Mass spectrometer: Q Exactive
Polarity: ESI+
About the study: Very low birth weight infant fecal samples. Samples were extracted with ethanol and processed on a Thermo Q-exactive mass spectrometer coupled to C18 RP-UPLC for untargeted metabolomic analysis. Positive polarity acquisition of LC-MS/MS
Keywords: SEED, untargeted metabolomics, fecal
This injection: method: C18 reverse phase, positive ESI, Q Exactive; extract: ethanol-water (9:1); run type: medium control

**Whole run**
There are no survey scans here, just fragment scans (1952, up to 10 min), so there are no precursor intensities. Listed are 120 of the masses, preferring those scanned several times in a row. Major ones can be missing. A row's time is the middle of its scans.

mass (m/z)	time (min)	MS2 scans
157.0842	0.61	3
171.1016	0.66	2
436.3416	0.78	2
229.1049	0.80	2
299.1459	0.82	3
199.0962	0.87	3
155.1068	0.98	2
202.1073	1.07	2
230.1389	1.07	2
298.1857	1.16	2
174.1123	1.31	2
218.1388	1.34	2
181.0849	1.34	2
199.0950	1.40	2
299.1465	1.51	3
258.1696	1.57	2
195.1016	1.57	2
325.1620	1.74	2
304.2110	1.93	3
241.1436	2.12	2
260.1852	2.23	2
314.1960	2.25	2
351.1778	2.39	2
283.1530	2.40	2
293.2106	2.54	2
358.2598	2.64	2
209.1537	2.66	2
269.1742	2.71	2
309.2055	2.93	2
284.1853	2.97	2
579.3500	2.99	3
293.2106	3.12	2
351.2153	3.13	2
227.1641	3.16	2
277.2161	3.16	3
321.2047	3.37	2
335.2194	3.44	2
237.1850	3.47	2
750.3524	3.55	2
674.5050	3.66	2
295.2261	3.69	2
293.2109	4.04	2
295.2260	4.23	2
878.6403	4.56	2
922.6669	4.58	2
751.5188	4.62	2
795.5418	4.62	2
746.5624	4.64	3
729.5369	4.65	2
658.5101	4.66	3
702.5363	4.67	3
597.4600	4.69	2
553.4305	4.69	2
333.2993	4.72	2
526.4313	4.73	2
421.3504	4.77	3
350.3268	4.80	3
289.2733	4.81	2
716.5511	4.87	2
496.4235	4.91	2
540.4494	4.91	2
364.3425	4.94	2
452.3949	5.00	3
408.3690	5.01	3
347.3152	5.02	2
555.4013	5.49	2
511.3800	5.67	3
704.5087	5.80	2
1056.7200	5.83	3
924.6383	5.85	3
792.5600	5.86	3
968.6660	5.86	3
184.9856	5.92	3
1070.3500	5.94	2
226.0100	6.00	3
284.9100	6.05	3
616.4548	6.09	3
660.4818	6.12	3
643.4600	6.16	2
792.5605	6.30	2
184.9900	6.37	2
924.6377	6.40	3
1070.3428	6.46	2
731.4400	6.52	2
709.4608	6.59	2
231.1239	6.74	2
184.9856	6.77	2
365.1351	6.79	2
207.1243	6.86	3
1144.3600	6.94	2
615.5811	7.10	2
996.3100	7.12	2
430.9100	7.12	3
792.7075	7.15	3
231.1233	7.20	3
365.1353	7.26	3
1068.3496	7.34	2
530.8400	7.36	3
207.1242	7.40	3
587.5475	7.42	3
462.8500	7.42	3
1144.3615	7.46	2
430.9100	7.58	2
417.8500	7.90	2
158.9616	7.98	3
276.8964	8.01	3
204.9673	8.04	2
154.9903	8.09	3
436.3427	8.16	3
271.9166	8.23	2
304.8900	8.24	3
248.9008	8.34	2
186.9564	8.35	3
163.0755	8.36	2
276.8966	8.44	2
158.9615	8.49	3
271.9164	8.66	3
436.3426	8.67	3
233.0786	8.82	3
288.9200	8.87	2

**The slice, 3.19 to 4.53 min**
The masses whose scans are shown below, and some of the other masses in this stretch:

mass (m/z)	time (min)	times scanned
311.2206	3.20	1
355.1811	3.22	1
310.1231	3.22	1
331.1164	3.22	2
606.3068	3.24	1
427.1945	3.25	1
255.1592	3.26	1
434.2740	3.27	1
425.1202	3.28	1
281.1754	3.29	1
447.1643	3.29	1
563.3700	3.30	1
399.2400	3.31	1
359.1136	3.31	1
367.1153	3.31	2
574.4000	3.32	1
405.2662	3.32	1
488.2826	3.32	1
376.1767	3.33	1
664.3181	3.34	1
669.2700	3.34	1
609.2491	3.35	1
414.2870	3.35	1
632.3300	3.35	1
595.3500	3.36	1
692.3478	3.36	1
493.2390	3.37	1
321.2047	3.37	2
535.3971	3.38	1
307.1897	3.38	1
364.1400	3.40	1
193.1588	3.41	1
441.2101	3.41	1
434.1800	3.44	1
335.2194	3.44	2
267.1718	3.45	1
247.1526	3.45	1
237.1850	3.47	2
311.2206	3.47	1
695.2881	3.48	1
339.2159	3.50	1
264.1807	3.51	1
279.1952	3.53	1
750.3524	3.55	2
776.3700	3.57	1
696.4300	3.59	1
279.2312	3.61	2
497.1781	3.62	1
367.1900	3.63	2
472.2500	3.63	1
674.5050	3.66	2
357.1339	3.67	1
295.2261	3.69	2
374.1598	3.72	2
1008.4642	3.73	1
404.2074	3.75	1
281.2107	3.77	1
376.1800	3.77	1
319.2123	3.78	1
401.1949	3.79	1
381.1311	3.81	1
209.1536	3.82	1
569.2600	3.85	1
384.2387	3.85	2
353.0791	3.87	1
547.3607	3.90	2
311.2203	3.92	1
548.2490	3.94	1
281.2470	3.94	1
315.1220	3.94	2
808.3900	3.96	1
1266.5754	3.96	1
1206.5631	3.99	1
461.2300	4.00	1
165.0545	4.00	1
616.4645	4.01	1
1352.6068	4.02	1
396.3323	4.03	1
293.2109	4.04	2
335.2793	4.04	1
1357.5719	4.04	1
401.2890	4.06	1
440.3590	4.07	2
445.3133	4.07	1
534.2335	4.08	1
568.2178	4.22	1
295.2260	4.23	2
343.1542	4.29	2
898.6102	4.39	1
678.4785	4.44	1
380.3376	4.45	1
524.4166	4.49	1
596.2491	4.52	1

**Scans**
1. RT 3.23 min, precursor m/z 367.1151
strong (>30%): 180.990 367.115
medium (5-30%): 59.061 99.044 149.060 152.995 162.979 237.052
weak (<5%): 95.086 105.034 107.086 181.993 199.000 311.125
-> Best ion formula, uncertain: C19H20NaO6+. A better scan would help confirm this.
Peak assignments:
- 99.044 C5H7O2+
- 105.034 C7H5O+
- 107.086 C8H11+
- 149.060 C9H9O2+
- 237.052 C13H10NaO3+
- 311.125 C17H20NaO4+ (loss of C2O2)
- 367.115 C19H20NaO6+ (precursor)

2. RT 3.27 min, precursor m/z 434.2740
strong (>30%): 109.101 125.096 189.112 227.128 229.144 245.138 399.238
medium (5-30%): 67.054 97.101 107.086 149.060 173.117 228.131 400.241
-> C21H40NO8+; most likely C21H36O8 as [M+NH4]+. No structure assigned.
Peak assignments:
- 67.054 C5H7+
- 97.101 C7H13+
- 107.086 C8H11+
- 109.101 C8H13+
- 125.096 C8H13O+
- 149.060 C9H9O2+
- 173.117 C9H17O3+
- 189.112 C9H17O4+
- 227.128 C12H19O4+
- 229.144 C12H21O4+
- 245.138 C12H21O5+
- 399.238 C21H35O7+ (loss of H2O + NH3)

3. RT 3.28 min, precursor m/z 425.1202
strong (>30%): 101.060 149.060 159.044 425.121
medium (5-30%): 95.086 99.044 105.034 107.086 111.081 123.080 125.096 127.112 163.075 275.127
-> Low-mass fragments fit 107.086 C8H11+, 95.086 C7H11+. Ranked ion formulas (unconfirmed): C21H22NaO8+, score 0.19; C18H21N2O10+, score 0.09. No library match.

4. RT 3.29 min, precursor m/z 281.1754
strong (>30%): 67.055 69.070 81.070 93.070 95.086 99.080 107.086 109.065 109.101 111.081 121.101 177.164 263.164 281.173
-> Ion formula C16H25O4+; adduct and structure open. A better scan would help confirm this.
Peak assignments:
- 67.055 C5H7+
- 69.070 C5H9+
- 81.070 C6H9+
- 93.070 C7H9+
- 95.086 C7H11+
- 99.080 C6H11O+
- 107.086 C8H11+
- 109.065 C7H9O+
- 109.101 C8H13+
- 111.081 C7H11O+
- 121.101 C9H13+
- 177.164 C13H21+
- 263.164 C16H23O3+ (loss of H2O)
- 281.173 C16H25O4+ (precursor)

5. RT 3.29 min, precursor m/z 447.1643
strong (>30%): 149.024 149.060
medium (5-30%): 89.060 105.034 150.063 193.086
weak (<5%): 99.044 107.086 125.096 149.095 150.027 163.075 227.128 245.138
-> Best ion formula, uncertain: C23H27O9+.
Peak assignments:
- 89.060 C4H9O2+
- 105.034 C7H5O+
- 149.024 C8H5O3+
- 149.060 C9H9O2+
- 193.086 C11H13O3+

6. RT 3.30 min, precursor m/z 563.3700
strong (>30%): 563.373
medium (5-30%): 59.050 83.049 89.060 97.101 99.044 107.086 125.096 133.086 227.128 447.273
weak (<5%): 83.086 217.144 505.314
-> Low-mass fragments fit 107.086 C8H11+, 97.101 C7H13+, 89.060 C4H9O2+, 83.086 C6H11+, 59.050 C3H7O+. Ranked ion formulas (unconfirmed): C31H51N2O7+, score 0.17. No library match.

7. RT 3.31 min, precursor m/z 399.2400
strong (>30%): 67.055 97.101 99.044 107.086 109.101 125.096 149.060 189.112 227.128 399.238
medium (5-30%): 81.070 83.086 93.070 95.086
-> Comes out with scan 2, and together they fit one molecule, C21H36O8, as [M+NH4]+ there and [M+H-H2O]+ here. The ion is then C21H35O7+.
Peak assignments:
- 67.055 C5H7+
- 81.070 C6H9+
- 83.086 C6H11+
- 93.070 C7H9+
- 95.086 C7H11+
- 97.101 C7H13+
- 99.044 C5H7O2+
- 107.086 C8H11+
- 109.101 C8H13+
- 125.096 C8H13O+
- 149.060 C9H9O2+
- 189.112 C9H17O4+
- 227.128 C12H19O4+
- 399.238 C21H35O7+ (precursor)

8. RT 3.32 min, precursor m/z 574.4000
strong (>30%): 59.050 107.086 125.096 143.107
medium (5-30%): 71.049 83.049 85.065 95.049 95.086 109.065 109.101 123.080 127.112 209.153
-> Low-mass fragments fit 109.101 C8H13+, 107.086 C8H11+, 95.086 C7H11+, 71.049 C4H7O+, 59.050 C3H7O+. Ranked ion formulas (unconfirmed): C34H57NO4P+, score 0.09. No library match.

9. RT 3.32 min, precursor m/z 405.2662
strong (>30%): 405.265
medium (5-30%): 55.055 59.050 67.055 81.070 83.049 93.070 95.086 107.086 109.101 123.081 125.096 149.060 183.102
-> Best ion formula, uncertain: C21H41O5S+. The call may need more than this one scan.
Peak assignments:
- 55.055 C4H7+
- 59.050 C3H7O+
- 67.055 C5H7+
- 81.070 C6H9+
- 83.049 C5H7O+
- 93.070 C7H9+
- 95.086 C7H11+
- 107.086 C8H11+
- 109.101 C8H13+
- 123.081 C8H11O+
- 125.096 C8H13O+
- 149.060 C9H9O2+
- 183.102 C10H15O3+
- 405.265 C21H41O5S+ (precursor)

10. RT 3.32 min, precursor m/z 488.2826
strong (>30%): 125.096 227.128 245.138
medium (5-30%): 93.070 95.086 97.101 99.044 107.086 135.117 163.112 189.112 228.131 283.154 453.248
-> Losses from the precursor: H2O + NH3 to 453.248. Low-mass fragments fit 135.117 C10H15+, 107.086 C8H11+, 97.101 C7H13+, 95.086 C7H11+, 93.070 C7H9+. Ranked ion formulas (unconfirmed): C24H42NO9+, score 0.14. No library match.

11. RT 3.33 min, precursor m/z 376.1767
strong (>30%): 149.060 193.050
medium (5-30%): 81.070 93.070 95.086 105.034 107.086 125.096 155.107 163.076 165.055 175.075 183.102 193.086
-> Best ion formula, uncertain: C20H26NO6+. A better scan would help confirm this.
Peak assignments:
- 81.070 C6H9+
- 93.070 C7H9+
- 95.086 C7H11+
- 105.034 C7H5O+
- 107.086 C8H11+
- 125.096 C8H13O+
- 149.060 C9H9O2+
- 155.107 C9H15O2+
- 163.076 C10H11O2+
- 165.055 C9H9O3+
- 175.075 C11H11O2+
- 183.102 C10H15O3+
- 193.050 C10H9O4+
- 193.086 C11H13O3+

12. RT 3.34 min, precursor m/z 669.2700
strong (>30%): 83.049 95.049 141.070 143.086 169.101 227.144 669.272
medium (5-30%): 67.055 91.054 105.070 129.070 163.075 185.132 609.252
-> C30H46NaO15+; most likely C30H46O15 as [M+Na]+. No structure assigned. This ion alone may not settle the call.
Peak assignments:
- 67.055 C5H7+
- 83.049 C5H7O+
- 91.054 C7H7+
- 95.049 C6H7O+
- 105.070 C8H9+
- 129.070 C10H9+
- 141.070 C11H9+
- 143.086 C11H11+
- 163.075 C10H11O2+
- 169.101 C13H13+
- 185.132 C14H17+
- 227.144 C16H19O+
- 609.252 C28H42NaO13+ (loss of C2H4O2)
- 669.272 C30H46NaO15+ (precursor)

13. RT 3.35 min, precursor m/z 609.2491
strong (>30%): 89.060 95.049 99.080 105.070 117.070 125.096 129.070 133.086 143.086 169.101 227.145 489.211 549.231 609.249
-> C28H42NaO13+; most likely C28H42O13 as [M+Na]+. No structure assigned.
Peak assignments:
- 89.060 C4H9O2+
- 95.049 C6H7O+
- 99.080 C6H11O+
- 105.070 C8H9+
- 117.070 C9H9+
- 125.096 C8H13O+
- 129.070 C10H9+
- 133.086 C6H13O3+
- 143.086 C11H11+
- 169.101 C13H13+
- 549.231 C26H38NaO11+ (loss of C2H4O2)
- 609.249 C28H42NaO13+ (precursor)

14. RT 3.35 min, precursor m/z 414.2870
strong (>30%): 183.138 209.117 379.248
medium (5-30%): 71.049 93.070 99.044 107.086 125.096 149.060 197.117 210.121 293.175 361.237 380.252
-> Best ion formula, uncertain: C22H40NO6+. A better scan would help confirm this.
Peak assignments:
- 71.049 C4H7O+
- 93.070 C7H9+
- 99.044 C5H7O2+
- 107.086 C8H11+
- 125.096 C8H13O+
- 149.060 C9H9O2+
- 183.138 C11H19O2+
- 197.117 C11H17O3+
- 209.117 C12H17O3+
- 361.237 C22H33O4+ (loss of 2 H2O + NH3)
- 379.248 C22H35O5+ (loss of H2O + NH3)
Ranked candidates for C22H36O6 [M+NH4]+:
- CC(C)(C)c1cc(CCC(=O)OCC(CO)(CO)CO)cc(C(C)(C)C)c1O: 0.39
- none of these: 0.61

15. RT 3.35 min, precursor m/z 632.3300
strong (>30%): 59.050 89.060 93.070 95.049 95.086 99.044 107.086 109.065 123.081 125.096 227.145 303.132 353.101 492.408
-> Best ion formula, uncertain: C30H50NO13+.
Peak assignments:
- 59.050 C3H7O+
- 89.060 C4H9O2+
- 93.070 C7H9+
- 95.049 C6H7O+
- 95.086 C7H11+
- 99.044 C5H7O2+
- 107.086 C8H11+
- 109.065 C7H9O+
- 123.081 C8H11O+
- 125.096 C8H13O+
- 303.132 C13H21NO7+•

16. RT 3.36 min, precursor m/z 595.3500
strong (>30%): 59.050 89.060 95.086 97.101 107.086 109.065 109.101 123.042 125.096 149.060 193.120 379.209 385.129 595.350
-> Low-mass fragments fit 109.101 C8H13+, 107.086 C8H11+, 97.101 C7H13+, 95.086 C7H11+, 89.060 C4H9O2+, 59.050 C3H7O+. Formula: undetermined. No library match.

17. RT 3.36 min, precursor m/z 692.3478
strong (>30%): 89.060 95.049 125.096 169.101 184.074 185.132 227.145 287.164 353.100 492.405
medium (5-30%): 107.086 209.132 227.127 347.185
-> Low-mass fragments fit 169.101 C13H13+, 107.086 C8H11+, 89.060 C4H9O2+. Formula: undetermined. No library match.

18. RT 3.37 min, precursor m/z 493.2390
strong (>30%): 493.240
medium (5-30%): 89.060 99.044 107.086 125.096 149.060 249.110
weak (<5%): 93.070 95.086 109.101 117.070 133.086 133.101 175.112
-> Best ion formula, uncertain: C24H38NaO9+.
Peak assignments:
- 89.060 C4H9O2+
- 93.070 C7H9+
- 95.086 C7H11+
- 99.044 C5H7O2+
- 107.086 C8H11+
- 109.101 C8H13+
- 117.070 C9H9+
- 125.096 C8H13O+
- 133.086 C6H13O3+
- 133.101 C10H13+
- 149.060 C9H9O2+
- 175.112 C12H15O+
- 249.110 C12H18NaO4+
- 493.240 C24H38NaO9+ (precursor)

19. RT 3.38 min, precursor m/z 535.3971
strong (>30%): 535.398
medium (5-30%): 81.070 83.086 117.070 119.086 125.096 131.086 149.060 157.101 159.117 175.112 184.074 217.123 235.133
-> Low-mass fragments fit 159.117 C12H15+, 157.101 C12H13+, 131.086 C10H11+, 119.086 C9H11+, 117.070 C9H9+, 83.086 C6H11+, 81.070 C6H9+. Formula: undetermined. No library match.

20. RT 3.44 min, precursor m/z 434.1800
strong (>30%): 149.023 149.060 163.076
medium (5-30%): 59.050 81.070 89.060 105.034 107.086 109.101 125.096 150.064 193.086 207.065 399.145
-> Losses from the precursor: H2O + NH3 to 399.145. Ranked ion formulas (unconfirmed): C22H28NO8+, score 0.52. The first would be C22H24O8 as [M+NH4]+. Assuming C22H28NO8+: fragment formulas: 399.145 C22H23O7+, 207.065 C11H11O4+, 193.086 C11H13O3+, 163.076 C10H11O2+, 149.060 C9H9O2+, 149.023 C8H5O3+, 125.096 C8H13O+, 109.101 C8H13+, 107.086 C8H11+, 105.034 C7H5O+, 89.060 C4H9O2+, 81.070 C6H9+, 59.050 C3H7O+. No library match.

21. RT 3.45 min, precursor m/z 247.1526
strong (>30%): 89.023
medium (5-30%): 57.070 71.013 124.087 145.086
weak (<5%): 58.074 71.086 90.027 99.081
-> [M+H]+ of C12H22O5; best candidate, uncertain: dibutyl (s)-malate, CCCCOC(=O)CC(O)C(=O)OCCCC. Likely class: Hydroxy acids and derivatives.
Peak assignments:
- 57.070 C4H9+
- 71.013 C3H3O2+
- 89.023 C3H5O3+
- 145.086 C7H13O3+
Ranked candidates for C12H22O5 [M+H]+:
- dibutyl (s)-malate, CCCCOC(=O)CC(O)C(=O)OCCCC: 0.67
- none of these: 0.33

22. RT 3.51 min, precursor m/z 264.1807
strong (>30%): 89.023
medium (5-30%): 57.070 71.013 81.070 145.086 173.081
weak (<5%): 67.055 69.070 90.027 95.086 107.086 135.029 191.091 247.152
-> Comes out with scan 21, and the two masses fit one molecule, C12H22O5, as [M+H]+ there and [M+NH4]+ here. [M+NH4]+ of C12H22O5; best candidate, uncertain: dibutyl (s)-malate, CCCCOC(=O)CC(O)C(=O)OCCCC.
Peak assignments:
- 57.070 C4H9+
- 71.013 C3H3O2+
- 81.070 C6H9+
- 89.023 C3H5O3+
- 95.086 C7H11+
- 145.086 C7H13O3+
Ranked candidates for C12H22O5 [M+NH4]+:
- dibutyl (s)-malate, CCCCOC(=O)CC(O)C(=O)OCCCC: 0.70
- none of these: 0.30

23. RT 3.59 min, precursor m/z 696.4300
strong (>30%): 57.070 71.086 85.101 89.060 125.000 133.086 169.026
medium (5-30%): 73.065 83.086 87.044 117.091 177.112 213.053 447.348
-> Low-mass fragments fit 89.060 C4H9O2+, 87.044 C4H7O2+, 85.101 C6H13+, 83.086 C6H11+, 73.065 C4H9O+, 71.086 C5H11+, 57.070 C4H9+. Formula: undetermined. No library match.

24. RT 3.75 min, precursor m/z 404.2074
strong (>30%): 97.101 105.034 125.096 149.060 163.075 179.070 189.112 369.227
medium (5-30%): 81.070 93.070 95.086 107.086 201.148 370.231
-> C22H30NO6+; most likely C22H26O6 as [M+NH4]+. No structure assigned. A better scan would help confirm this.
Peak assignments:
- 81.070 C6H9+
- 93.070 C7H9+
- 95.086 C7H11+
- 97.101 C7H13+
- 105.034 C7H5O+
- 107.086 C8H11+
- 125.096 C8H13O+
- 149.060 C9H9O2+
- 163.075 C10H11O2+
- 179.070 C10H11O3+
- 189.112 C9H17O4+
- 201.148 C11H21O3+

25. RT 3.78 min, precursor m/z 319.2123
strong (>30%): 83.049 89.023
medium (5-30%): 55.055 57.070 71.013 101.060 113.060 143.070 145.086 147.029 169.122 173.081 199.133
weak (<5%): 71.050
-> Best ion formula, uncertain: C16H31O6+. This ion alone may not settle the call.
Peak assignments:
- 55.055 C4H7+
- 57.070 C4H9+
- 71.013 C3H3O2+
- 71.050 C4H7O+
- 83.049 C5H7O+
- 89.023 C3H5O3+
- 101.060 C5H9O2+
- 113.060 C6H9O2+
- 143.070 C7H11O3+
- 145.086 C7H13O3+
- 147.029 C5H7O5+
- 169.122 C10H17O2+
- 173.081 C8H13O4+
- 199.133 C11H19O3+

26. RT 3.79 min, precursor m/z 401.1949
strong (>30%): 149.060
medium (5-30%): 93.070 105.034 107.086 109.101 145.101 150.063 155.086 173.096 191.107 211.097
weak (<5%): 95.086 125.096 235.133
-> C23H29O6+; most likely C23H28O6 as [M+H]+. No structure assigned.
Peak assignments:
- 93.070 C7H9+
- 95.086 C7H11+
- 105.034 C7H5O+
- 107.086 C8H11+
- 109.101 C8H13+
- 125.096 C8H13O+
- 145.101 C11H13+
- 149.060 C9H9O2+
- 155.086 C12H11+
- 173.096 C12H13O+
- 191.107 C12H15O2+
- 211.097 C11H15O4+
- 235.133 C14H19O3+
Ranked candidates for C23H28O6 [M+H]+:
- CCc1ccc(C2CC(O)C(O)C(OC)O2)cc1Cc1ccc2c(c1)OCCO2: 0.12
- CCc1ccc(C2OC(CO)CC(O)C2O)cc1Cc1ccc2c(c1)OCCO2: 0.10
- CCc1ccc(C2OC(C)C(O)C(O)C2O)cc1Cc1ccc2c(c1)OCCO2 (in silico): 0.04
- none of these: 0.74

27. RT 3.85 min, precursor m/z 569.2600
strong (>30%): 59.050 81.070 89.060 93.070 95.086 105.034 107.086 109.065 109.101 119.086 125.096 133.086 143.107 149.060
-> Low-mass fragments fit 133.086 C6H13O3+, 119.086 C9H11+, 109.101 C8H13+, 107.086 C8H11+, 95.086 C7H11+, 93.070 C7H9+, 89.060 C4H9O2+, 81.070 C6H9+, 59.050 C3H7O+. Ranked ion formulas (unconfirmed): C28H41O12+, score 0.32. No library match.

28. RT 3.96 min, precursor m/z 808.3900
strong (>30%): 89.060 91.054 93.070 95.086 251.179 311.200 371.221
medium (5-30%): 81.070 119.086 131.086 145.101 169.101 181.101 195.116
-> Low-mass fragments fit 169.101 C13H13+, 145.101 C11H13+, 131.086 C10H11+, 119.086 C9H11+, 95.086 C7H11+, 93.070 C7H9+, 91.054 C7H7+, 89.060 C4H9O2+, 81.070 C6H9+. Formula: undetermined. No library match.

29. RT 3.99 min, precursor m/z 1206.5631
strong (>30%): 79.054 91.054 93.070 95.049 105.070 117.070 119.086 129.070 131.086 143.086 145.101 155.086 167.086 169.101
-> Low-mass fragments fit 169.101 C13H13+, 155.086 C12H11+, 145.101 C11H13+, 143.086 C11H11+, 131.086 C10H11+, 129.070 C10H9+, 119.086 C9H11+, 117.070 C9H9+, 105.070 C8H9+, 93.070 C7H9+, 91.054 C7H7+, 79.054 C6H7+. Formula: undetermined. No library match.

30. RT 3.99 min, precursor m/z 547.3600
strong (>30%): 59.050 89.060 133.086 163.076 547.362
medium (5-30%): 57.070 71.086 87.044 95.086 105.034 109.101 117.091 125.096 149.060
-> Best ion formula, uncertain: C30H52NaO7+. The call may need more than this one scan.
Peak assignments:
- 57.070 C4H9+
- 59.050 C3H7O+
- 71.086 C5H11+
- 87.044 C4H7O2+
- 95.086 C7H11+
- 105.034 C7H5O+
- 109.101 C8H13+
- 117.091 C6H13O2+
- 125.096 C8H13O+
- 149.060 C9H9O2+
- 163.076 C10H11O2+
- 547.362 C30H52NaO7+ (precursor)

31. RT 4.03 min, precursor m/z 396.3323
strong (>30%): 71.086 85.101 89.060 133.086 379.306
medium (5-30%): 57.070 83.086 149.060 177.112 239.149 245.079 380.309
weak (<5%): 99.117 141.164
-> Tentatively 2-[2-[2-[2-(2-decoxyethoxy)ethoxy]ethoxy]ethoxy]ethanol, CCCCCCCCCCOCCOCCOCCOCCOCCO or a related isomer (C20H42O6, [M+NH4]+). Likely class: Organooxygen compounds.
Peak assignments:
- 57.070 C4H9+
- 71.086 C5H11+
- 83.086 C6H11+
- 85.101 C6H13+
- 89.060 C4H9O2+
- 99.117 C7H15+
- 133.086 C6H13O3+
- 141.164 C10H21+
- 177.112 C8H17O4+
- 239.149 C10H23O6+
- 379.306 C20H43O6+ (loss of NH3)

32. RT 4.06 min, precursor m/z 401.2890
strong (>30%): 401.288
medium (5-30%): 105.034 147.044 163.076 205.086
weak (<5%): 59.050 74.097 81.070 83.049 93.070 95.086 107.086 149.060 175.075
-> Elutes with scan 31, and together they fit one molecule, C20H42O6, as [M+NH4]+ there and [M+Na]+ here. From this scan alone: Best ion formula, uncertain: C22H41O6+. A better scan would help confirm this.
Peak assignments:
- 59.050 C3H7O+
- 81.070 C6H9+
- 83.049 C5H7O+
- 93.070 C7H9+
- 95.086 C7H11+
- 105.034 C7H5O+
- 107.086 C8H11+
- 147.044 C9H7O2+
- 149.060 C9H9O2+
- 163.076 C10H11O2+
- 175.075 C11H11O2+
- 205.086 C12H13O3+
- 401.288 C22H41O6+ (precursor)

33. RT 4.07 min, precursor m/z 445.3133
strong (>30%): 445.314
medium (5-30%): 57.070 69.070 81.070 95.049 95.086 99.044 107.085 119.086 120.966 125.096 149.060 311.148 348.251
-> Best ion formula, uncertain: C22H46NaO7+. This ion alone may not settle the call.
Peak assignments:
- 57.070 C4H9+
- 69.070 C5H9+
- 81.070 C6H9+
- 95.049 C6H7O+
- 95.086 C7H11+
- 99.044 C5H7O2+
- 107.085 C8H11+
- 119.086 C9H11+
- 125.096 C8H13O+
- 149.060 C9H9O2+
- 445.314 C22H46NaO7+ (precursor)

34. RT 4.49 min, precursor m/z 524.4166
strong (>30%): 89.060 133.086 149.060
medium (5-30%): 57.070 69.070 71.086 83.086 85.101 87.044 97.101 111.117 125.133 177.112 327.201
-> C27H58NO8+; most likely C27H54O8 as [M+NH4]+. No structure assigned. A better scan would help confirm this.
Peak assignments:
- 57.070 C4H9+
- 69.070 C5H9+
- 71.086 C5H11+
- 83.086 C6H11+
- 85.101 C6H13+
- 87.044 C4H7O2+
- 97.101 C7H13+
- 111.117 C8H15+
- 125.133 C9H17+
- 149.060 C9H9O2+
- 327.201 C14H31O8+

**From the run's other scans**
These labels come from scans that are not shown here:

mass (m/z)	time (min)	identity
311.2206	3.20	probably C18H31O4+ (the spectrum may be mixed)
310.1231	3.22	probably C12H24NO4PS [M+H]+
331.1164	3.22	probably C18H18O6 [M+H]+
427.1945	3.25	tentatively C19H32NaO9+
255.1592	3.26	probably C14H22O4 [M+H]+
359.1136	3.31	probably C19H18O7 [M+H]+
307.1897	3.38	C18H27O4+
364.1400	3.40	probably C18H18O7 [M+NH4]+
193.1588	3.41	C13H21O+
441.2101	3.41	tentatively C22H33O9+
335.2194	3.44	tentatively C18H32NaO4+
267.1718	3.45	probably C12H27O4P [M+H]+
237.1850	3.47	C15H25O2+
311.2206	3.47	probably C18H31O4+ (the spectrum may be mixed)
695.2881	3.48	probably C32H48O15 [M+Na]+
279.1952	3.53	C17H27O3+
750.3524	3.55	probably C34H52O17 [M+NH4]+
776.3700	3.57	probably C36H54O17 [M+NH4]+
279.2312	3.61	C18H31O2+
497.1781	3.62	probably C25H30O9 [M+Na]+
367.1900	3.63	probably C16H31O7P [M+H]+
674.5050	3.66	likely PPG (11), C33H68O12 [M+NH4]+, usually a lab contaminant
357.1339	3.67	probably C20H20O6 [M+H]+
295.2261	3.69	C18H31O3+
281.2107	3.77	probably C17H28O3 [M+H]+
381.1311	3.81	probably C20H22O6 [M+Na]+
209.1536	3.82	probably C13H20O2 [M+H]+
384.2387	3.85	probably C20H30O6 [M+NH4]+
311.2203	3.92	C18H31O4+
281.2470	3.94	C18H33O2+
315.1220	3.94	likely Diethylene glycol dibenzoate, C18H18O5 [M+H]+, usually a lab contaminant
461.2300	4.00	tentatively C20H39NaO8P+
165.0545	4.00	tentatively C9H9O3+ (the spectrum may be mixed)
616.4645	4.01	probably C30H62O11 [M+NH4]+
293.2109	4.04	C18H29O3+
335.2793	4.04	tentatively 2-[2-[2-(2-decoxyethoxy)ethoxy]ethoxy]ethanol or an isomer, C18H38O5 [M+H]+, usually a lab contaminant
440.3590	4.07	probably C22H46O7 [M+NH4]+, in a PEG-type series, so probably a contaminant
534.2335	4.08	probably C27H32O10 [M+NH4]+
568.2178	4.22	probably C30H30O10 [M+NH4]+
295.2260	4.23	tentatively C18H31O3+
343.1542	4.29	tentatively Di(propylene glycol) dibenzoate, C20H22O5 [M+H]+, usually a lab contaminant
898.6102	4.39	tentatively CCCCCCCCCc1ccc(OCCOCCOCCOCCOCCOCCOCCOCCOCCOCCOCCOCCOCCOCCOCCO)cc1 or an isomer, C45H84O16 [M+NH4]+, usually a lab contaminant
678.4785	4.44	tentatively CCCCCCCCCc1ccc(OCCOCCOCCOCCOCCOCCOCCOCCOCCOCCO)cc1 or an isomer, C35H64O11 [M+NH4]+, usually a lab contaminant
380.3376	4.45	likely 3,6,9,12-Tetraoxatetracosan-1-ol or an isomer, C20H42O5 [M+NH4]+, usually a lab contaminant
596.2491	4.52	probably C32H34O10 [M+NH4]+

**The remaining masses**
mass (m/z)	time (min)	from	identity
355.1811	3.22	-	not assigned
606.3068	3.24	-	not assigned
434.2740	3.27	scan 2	probably C21H36O8 [M+NH4]+
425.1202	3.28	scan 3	not assigned
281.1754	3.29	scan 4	probably C16H25O4+
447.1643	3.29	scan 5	tentatively C23H27O9+
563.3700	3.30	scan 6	not assigned
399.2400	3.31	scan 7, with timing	probably [M+H-H2O]+ of the molecule that gives 434.2740 (C21H36O8)
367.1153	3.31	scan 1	tentatively C19H20NaO6+
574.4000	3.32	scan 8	not assigned
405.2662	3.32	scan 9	tentatively C21H41O5S+
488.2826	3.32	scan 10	not assigned
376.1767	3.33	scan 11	tentatively C20H26NO6+
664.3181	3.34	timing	probably [M+NH4]+ of the molecule that gives 669.2700 (C30H46O15)
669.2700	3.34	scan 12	probably C30H46O15 [M+Na]+
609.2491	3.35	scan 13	probably C28H42O13 [M+Na]+
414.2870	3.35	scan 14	tentatively C22H40NO6+
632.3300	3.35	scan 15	tentatively C30H50NO13+
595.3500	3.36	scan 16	not assigned
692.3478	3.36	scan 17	not assigned
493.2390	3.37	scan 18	tentatively C24H38NaO9+
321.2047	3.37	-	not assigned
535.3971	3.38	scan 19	not assigned
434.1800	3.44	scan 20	not assigned
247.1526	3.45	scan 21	tentatively dibutyl (s)-malate, C12H22O5 [M+H]+, usually a lab contaminant
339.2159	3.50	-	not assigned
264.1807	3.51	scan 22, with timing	probably [M+NH4]+ of the molecule that gives 247.1526 (tentatively dibutyl (s)-malate), usually a lab contaminant
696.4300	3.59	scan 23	not assigned
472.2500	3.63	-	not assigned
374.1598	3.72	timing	probably [M+NH4]+ of the molecule that gives 357.1339 (C20H20O6)
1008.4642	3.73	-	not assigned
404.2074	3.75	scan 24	probably C22H26O6 [M+NH4]+
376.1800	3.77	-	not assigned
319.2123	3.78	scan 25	tentatively C16H31O6+
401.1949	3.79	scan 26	probably C23H28O6 [M+H]+
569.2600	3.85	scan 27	not assigned
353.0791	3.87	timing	probably [M+K]+ of the molecule that gives 315.1220 (likely Diethylene glycol dibenzoate), usually a lab contaminant
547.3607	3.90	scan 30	tentatively C30H52NaO7+
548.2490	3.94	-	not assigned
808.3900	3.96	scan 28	not assigned
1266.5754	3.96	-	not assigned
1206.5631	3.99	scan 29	not assigned
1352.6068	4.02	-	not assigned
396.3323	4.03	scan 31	tentatively 2-[2-[2-[2-(2-decoxyethoxy)ethoxy]ethoxy]ethoxy]ethanol or an isomer, C20H42O6 [M+NH4]+, usually a lab contaminant
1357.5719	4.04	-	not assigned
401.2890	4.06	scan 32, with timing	tentatively C22H41O6+, though it may just be [M+Na]+ of the molecule that gives 396.3323 (C20H42O6), usually a lab contaminant
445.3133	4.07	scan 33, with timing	probably [M+Na]+ of the molecule that gives 440.3590 (C22H46O7), in a PEG-type series, so probably a contaminant
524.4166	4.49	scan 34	probably C27H54O8 [M+NH4]+

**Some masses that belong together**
- At 3.27 min, 2 masses probably come from one molecule, C21H36O8: 434.2740 [M+NH4]+ and 399.2400 [M+H-H2O]+.
- At 3.34 min, 2 masses probably come from one molecule, C30H46O15: 669.2700 [M+Na]+ and 664.3181 [M+NH4]+.
- At 3.45 min, 2 masses probably come from one molecule, tentatively dibutyl (s)-malate (C12H22O5), usually a lab contaminant: 247.1526 [M+H]+ and 264.1807 [M+NH4]+.
- At 3.67 min, 2 masses probably come from one molecule, C20H20O6: 357.1339 [M+H]+ and 374.1598 [M+NH4]+.
- At 3.94 min, 2 masses probably come from one molecule, likely Diethylene glycol dibenzoate (C18H18O5), usually a lab contaminant: 315.1220 [M+H]+ and 353.0791 [M+K]+.
- At 4.07 min, 2 masses probably come from one molecule, C22H46O7, in a PEG-type series, so probably a contaminant: 440.3590 [M+NH4]+ and 445.3133 [M+Na]+.